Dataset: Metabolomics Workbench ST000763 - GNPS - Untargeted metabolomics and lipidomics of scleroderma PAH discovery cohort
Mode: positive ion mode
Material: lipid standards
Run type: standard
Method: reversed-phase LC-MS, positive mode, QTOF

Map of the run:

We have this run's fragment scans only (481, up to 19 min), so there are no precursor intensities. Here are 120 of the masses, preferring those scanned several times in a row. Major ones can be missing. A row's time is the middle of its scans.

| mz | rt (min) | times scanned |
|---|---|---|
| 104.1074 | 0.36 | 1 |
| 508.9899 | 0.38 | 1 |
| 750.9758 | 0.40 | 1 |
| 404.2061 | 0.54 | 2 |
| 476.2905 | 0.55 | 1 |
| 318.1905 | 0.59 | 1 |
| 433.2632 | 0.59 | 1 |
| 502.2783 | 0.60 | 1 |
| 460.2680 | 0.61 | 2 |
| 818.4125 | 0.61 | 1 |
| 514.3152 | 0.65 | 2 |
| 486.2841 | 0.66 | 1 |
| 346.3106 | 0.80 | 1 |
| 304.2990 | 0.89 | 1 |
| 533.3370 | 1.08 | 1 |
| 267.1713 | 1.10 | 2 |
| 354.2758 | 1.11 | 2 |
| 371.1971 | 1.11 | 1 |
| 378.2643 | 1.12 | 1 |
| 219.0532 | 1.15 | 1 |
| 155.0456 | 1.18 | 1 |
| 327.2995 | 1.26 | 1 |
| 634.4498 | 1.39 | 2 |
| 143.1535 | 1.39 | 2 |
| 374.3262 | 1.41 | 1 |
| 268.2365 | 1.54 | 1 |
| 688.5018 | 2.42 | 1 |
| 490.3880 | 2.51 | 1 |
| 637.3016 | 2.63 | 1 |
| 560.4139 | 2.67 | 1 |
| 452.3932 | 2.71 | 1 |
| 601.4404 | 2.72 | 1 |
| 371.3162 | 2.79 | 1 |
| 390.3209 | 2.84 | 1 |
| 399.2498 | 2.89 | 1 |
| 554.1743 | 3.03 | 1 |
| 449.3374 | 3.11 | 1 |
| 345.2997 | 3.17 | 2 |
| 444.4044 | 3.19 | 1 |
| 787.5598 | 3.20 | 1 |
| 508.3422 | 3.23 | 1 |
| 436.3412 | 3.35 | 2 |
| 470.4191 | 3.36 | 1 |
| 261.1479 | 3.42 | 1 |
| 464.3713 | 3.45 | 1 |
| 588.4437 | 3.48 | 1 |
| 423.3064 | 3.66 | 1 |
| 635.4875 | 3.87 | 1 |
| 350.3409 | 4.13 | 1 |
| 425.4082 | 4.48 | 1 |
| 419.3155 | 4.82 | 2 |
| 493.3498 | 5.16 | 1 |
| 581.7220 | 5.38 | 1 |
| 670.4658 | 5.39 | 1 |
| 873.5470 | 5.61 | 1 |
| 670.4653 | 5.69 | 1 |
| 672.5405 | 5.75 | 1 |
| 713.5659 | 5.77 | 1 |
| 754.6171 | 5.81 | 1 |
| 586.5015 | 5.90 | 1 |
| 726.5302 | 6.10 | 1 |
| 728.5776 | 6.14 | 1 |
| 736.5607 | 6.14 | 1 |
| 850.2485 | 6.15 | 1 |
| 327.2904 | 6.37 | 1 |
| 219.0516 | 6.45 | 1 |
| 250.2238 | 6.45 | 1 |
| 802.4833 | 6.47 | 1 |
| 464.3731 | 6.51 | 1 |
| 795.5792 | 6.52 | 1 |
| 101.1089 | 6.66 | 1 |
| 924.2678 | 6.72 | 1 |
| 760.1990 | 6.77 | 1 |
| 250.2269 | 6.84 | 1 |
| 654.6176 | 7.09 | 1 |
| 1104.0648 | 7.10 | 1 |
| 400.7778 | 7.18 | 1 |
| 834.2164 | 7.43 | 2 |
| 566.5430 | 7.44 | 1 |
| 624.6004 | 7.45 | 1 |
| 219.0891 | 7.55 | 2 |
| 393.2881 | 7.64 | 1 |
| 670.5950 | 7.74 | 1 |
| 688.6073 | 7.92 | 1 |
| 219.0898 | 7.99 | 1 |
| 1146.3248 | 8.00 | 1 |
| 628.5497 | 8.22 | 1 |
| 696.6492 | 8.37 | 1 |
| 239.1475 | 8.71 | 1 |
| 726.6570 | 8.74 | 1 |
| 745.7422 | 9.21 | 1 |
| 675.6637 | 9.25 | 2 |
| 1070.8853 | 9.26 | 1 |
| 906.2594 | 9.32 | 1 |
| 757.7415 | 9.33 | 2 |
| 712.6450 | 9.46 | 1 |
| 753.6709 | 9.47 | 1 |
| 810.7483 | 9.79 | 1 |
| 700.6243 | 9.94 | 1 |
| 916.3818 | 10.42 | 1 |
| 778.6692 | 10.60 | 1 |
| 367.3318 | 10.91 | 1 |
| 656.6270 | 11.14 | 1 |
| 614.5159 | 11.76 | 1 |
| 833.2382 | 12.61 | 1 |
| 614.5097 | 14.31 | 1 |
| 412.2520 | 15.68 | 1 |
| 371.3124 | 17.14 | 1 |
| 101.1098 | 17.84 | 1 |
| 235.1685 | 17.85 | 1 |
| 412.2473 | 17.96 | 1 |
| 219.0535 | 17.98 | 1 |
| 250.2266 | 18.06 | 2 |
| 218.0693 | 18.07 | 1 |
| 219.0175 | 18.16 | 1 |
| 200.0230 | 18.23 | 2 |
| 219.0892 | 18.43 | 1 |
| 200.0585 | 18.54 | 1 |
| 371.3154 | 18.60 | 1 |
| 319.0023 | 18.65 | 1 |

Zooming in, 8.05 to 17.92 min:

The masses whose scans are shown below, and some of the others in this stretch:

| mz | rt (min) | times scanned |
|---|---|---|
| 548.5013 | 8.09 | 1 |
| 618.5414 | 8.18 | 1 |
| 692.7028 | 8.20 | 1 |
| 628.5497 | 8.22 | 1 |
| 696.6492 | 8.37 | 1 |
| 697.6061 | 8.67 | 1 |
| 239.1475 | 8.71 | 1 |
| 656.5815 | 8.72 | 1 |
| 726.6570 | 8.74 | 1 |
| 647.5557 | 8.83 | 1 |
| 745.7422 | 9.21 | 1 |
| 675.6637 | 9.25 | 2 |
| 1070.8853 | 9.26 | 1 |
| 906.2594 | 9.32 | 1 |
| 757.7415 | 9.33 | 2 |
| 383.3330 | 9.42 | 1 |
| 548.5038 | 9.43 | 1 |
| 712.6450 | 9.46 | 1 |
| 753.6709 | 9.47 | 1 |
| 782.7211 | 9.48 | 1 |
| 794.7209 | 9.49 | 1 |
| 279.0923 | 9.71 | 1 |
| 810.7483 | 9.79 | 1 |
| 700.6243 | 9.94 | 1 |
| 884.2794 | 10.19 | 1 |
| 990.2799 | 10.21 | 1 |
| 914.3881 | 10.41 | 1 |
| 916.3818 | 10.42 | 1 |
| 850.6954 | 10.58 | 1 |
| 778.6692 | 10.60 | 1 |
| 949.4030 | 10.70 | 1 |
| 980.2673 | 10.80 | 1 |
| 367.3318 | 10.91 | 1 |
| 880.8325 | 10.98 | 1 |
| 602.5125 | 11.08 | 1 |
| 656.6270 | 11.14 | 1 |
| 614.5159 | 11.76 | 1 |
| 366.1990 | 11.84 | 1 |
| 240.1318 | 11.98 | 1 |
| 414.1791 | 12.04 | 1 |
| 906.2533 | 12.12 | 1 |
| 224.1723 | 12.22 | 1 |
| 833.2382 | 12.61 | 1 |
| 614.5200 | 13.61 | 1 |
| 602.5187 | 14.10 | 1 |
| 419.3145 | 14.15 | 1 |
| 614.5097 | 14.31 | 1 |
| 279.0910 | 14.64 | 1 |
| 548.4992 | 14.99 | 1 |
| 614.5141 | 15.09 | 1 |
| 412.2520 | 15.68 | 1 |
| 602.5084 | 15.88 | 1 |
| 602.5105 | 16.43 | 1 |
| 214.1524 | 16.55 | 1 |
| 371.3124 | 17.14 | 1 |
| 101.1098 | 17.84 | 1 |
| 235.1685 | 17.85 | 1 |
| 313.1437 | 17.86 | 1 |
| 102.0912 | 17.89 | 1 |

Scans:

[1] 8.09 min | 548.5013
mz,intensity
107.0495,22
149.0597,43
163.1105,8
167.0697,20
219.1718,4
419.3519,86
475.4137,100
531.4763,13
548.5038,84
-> Likely Irganox 1076, CCCCCCCCCCCCCCCCCCOC(=O)CCc1cc(C(C)(C)C)c(O)c(C(C)(C)C)c1 or a close isomer (C35H62O3, [M+NH4]+). Class: Fatty Acyls.
Ranked candidates for C35H62O3 [M+NH4]+:
- Irganox 1076, CCCCCCCCCCCCCCCCCCOC(=O)CCc1cc(C(C)(C)C)c(O)c(C(C)(C)C)c1 39%
- octadecyl 3-(2,3-ditert-butyl-4-hydroxyphenyl)propanoate, CCCCCCCCCCCCCCCCCCOC(=O)CCc1ccc(O)c(C(C)(C)C)c1C(C)(C)C 3%
- not listed 58%
Assigned peaks:
- 107.0495 C7H7O+
- 149.0597 C9H9O2+
- 167.0697 C9H11O3+
- 419.3519 C27H47O3+
- 475.4137 C31H55O3+
- 531.4763 C35H63O3+
- 548.5038 C35H66NO3+ precursor

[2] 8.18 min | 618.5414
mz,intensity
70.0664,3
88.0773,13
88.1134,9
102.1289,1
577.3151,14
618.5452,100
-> Small ions: 102.1289 C6H16N+, 88.1134 C5H14N+, 70.0664 C4H8N+.

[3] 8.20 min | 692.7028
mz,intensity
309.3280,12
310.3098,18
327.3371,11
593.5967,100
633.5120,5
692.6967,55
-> Formula candidates: C44H90N3O2+ 0.09.

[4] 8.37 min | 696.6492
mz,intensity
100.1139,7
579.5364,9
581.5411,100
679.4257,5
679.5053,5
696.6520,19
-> Tentative composition C43H86NO5+. Class: Glycerolipids.
Assigned peaks:
- 579.5364 C37H71O4+
- 696.6520 C43H86NO5+ precursor

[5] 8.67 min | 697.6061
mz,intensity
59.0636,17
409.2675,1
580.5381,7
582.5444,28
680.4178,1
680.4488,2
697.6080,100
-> Likely inorganic or metal-containing ion.

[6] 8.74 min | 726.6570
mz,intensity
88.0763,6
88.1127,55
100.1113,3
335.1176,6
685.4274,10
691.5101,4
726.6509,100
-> Small ions: 100.1113 C6H14N+, 88.1127 C5H14N+, 88.0763 C4H10NO+. Formula candidates: C44H88NO6+ 0.30.

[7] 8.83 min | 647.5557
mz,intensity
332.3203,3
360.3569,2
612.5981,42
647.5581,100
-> Tentative composition C39H76NaO5+.

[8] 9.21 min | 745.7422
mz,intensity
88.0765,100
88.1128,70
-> Small ions: 88.1128 C5H14N+, 88.0765 C4H10NO+.

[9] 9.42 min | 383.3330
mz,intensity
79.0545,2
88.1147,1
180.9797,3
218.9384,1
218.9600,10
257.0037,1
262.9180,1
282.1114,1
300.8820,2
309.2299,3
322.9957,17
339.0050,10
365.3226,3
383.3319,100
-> Neutral losses: H2O to 365.3226. Small ions: 79.0545 C6H7+.

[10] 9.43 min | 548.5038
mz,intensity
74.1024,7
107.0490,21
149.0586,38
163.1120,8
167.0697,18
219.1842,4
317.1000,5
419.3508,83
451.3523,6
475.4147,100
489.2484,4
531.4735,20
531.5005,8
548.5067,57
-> Likely Irganox 1076, CCCCCCCCCCCCCCCCCCOC(=O)CCc1cc(C(C)(C)C)c(O)c(C(C)(C)C)c1 or a close isomer (C35H62O3, [M+NH4]+). Class: Fatty Acyls.
Ranked candidates for C35H62O3 [M+NH4]+:
- Irganox 1076, CCCCCCCCCCCCCCCCCCOC(=O)CCc1cc(C(C)(C)C)c(O)c(C(C)(C)C)c1 38%
- octadecyl 3-(2,3-ditert-butyl-4-hydroxyphenyl)propanoate, CCCCCCCCCCCCCCCCCCOC(=O)CCc1ccc(O)c(C(C)(C)C)c1C(C)(C)C 3%
- not listed 59%
Assigned peaks:
- 107.0490 C7H7O+
- 163.1120 C11H15O+
- 167.0697 C9H11O3+
- 419.3508 C27H47O3+
- 475.4147 C31H55O3+
- 548.5067 C35H66NO3+ precursor

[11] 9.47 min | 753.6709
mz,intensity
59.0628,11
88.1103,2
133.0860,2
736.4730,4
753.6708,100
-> Composition C45H89N2O6+; not identified further. Another ion of the same compound would help confirm this.

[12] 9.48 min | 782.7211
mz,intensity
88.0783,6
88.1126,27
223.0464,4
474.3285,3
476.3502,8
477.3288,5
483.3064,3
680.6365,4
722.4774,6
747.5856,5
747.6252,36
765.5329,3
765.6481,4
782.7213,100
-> Tentative composition C48H96NO6+. This scan alone may not settle the call.

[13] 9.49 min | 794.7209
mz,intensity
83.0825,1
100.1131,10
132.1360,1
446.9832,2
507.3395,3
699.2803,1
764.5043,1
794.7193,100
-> Tentative composition C49H96NO6+.
Ranked candidates for C49H95NO6 [M+H]+:
- CC(C)CCC(COC(=O)CCCCCCCCCC(CCCCCCCCCC(=O)OCC(CCC(C)C)C(C)C)C(=O)OCCCN(C)C(C)C)C(C)C 12%
- CCN(CC)CCCOC(=O)C(CCCCCCCCCC(=O)OCC(CCC(C)C)C(C)C)CCCCCCCCCC(=O)OCC(CCC(C)C)C(C)C 4%
- CCCCCCCCC(CCCCCC)C(=O)OCCCCCCN(CCCCCO)CC(=O)CCCCOC(=O)C(CCCCCC)CCCCCCCC 4%
- not listed 80%
Assigned peaks:
- 100.1131 C6H14N+
- 794.7193 C49H96NO6+ precursor

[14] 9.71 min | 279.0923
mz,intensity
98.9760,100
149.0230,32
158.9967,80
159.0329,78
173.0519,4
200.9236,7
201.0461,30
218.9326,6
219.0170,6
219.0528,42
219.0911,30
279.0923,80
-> Likely metal adduct ion.

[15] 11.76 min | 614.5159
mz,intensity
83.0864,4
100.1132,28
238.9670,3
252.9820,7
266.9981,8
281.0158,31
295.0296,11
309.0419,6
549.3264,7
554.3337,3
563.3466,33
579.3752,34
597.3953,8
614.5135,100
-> Small ions: 100.1132 C6H14N+, 83.0864 C6H11+.

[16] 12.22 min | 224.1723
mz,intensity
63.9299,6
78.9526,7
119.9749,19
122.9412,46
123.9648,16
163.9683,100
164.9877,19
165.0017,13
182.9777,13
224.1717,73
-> Likely inorganic or metal-containing ion.

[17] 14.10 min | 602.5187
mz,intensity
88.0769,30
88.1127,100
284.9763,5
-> Small ions: 88.1127 C5H14N+, 88.0769 C4H10NO+.

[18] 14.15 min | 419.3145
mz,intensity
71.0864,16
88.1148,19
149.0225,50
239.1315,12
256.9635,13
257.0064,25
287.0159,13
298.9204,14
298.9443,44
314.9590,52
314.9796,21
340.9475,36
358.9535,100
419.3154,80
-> Composition C26H43O4+; not identified further. This scan alone may not settle the call.

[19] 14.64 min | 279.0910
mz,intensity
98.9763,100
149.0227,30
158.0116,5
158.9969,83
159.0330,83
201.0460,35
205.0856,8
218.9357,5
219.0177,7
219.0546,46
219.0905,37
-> Likely metal adduct ion.

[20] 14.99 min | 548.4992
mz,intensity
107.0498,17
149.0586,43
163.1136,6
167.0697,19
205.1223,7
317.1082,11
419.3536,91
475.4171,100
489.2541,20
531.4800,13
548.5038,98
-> Likely Irganox 1076, CCCCCCCCCCCCCCCCCCOC(=O)CCc1cc(C(C)(C)C)c(O)c(C(C)(C)C)c1 or a close isomer (C35H62O3, [M+NH4]+). Class: Fatty Acyls.
Ranked candidates for C35H62O3 [M+NH4]+:
- Irganox 1076, CCCCCCCCCCCCCCCCCCOC(=O)CCc1cc(C(C)(C)C)c(O)c(C(C)(C)C)c1 45%
- octadecyl 3-(2,3-ditert-butyl-4-hydroxyphenyl)propanoate, CCCCCCCCCCCCCCCCCCOC(=O)CCc1ccc(O)c(C(C)(C)C)c1C(C)(C)C 3%
- not listed 52%
Assigned peaks:
- 107.0498 C7H7O+
- 167.0697 C9H11O3+
- 205.1223 C13H17O2+
- 419.3536 C27H47O3+
- 475.4171 C31H55O3+
- 531.4800 C35H63O3+
- 548.5038 C35H66NO3+ precursor

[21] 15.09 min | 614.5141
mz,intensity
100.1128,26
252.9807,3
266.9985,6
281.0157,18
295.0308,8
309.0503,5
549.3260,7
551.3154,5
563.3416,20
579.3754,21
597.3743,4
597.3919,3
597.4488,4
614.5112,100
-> Small ions: 100.1128 C6H14N+.

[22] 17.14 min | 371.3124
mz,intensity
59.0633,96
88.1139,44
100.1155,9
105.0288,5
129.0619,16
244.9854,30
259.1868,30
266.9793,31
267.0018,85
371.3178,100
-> Composition C22H43O4+; not identified further. This scan alone may not settle the call.

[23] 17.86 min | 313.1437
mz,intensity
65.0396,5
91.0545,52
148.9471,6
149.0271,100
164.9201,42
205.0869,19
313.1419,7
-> Composition C19H21O4+; not identified further. This scan alone may not settle the call. Some main peaks are unassigned, so the spectrum may be mixed.

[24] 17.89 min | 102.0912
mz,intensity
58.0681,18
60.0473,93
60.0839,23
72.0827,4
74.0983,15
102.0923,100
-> Tentative composition C5H12NO+.

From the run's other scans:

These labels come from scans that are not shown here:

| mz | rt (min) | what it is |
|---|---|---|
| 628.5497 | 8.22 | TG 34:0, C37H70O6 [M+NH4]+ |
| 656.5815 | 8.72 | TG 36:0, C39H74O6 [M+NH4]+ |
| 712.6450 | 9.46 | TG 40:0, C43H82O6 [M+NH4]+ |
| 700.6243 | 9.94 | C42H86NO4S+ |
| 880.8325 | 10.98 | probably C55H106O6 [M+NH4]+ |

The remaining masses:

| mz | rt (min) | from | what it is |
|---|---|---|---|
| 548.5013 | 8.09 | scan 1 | likely Irganox 1076 or an isomer, C35H62O3 [M+NH4]+, usually a lab contaminant |
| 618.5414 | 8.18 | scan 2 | unknown |
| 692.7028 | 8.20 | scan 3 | unknown |
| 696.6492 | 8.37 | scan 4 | tentatively C43H86NO5+ |
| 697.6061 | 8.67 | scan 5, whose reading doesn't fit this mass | unknown |
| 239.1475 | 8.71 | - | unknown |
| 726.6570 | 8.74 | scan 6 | unknown |
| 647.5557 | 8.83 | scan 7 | tentatively C39H76NaO5+ |
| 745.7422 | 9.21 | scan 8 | unknown |
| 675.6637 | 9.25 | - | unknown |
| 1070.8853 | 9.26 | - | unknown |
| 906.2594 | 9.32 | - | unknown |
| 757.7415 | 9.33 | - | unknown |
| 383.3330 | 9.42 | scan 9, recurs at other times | unknown (perhaps background, or a peak's tail) |
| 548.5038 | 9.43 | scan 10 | likely Irganox 1076 or an isomer, C35H62O3 [M+NH4]+, usually a lab contaminant |
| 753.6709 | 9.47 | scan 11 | probably C45H89N2O6+ |
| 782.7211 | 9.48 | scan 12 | tentatively C48H96NO6+ |
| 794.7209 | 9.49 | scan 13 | tentatively C49H96NO6+ |
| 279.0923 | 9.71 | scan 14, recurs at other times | probably a metal adduct ion (perhaps background, or a peak's tail) |
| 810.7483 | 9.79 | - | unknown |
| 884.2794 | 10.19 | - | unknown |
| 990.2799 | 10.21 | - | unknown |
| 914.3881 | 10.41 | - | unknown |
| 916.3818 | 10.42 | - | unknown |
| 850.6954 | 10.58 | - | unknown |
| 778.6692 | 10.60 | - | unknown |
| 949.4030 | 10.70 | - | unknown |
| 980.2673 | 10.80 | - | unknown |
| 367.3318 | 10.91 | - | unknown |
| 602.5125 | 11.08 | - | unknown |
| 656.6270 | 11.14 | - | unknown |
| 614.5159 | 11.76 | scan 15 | unknown |
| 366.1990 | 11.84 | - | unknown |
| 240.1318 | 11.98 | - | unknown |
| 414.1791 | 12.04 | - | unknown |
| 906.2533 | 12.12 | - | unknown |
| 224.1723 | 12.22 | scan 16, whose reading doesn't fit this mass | unknown |
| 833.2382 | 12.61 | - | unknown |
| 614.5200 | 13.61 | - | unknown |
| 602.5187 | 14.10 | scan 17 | unknown |
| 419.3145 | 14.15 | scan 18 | probably C26H43O4+ |
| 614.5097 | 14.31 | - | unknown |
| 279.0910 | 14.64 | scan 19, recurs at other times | probably a metal adduct ion (perhaps background, or a peak's tail) |
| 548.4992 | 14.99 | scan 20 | likely Irganox 1076 or an isomer, C35H62O3 [M+NH4]+, usually a lab contaminant |
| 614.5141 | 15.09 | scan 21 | unknown |
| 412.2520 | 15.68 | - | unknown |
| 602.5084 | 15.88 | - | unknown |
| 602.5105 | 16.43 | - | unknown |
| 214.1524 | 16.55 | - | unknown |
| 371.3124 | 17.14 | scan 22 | probably C22H43O4+ |
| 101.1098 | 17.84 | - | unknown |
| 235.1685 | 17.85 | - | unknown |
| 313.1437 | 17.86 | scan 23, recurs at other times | probably C19H21O4+ (the spectrum may be mixed) (perhaps background, or a peak's tail) |
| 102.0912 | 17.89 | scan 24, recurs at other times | tentatively C5H12NO+ (perhaps background, or a peak's tail) |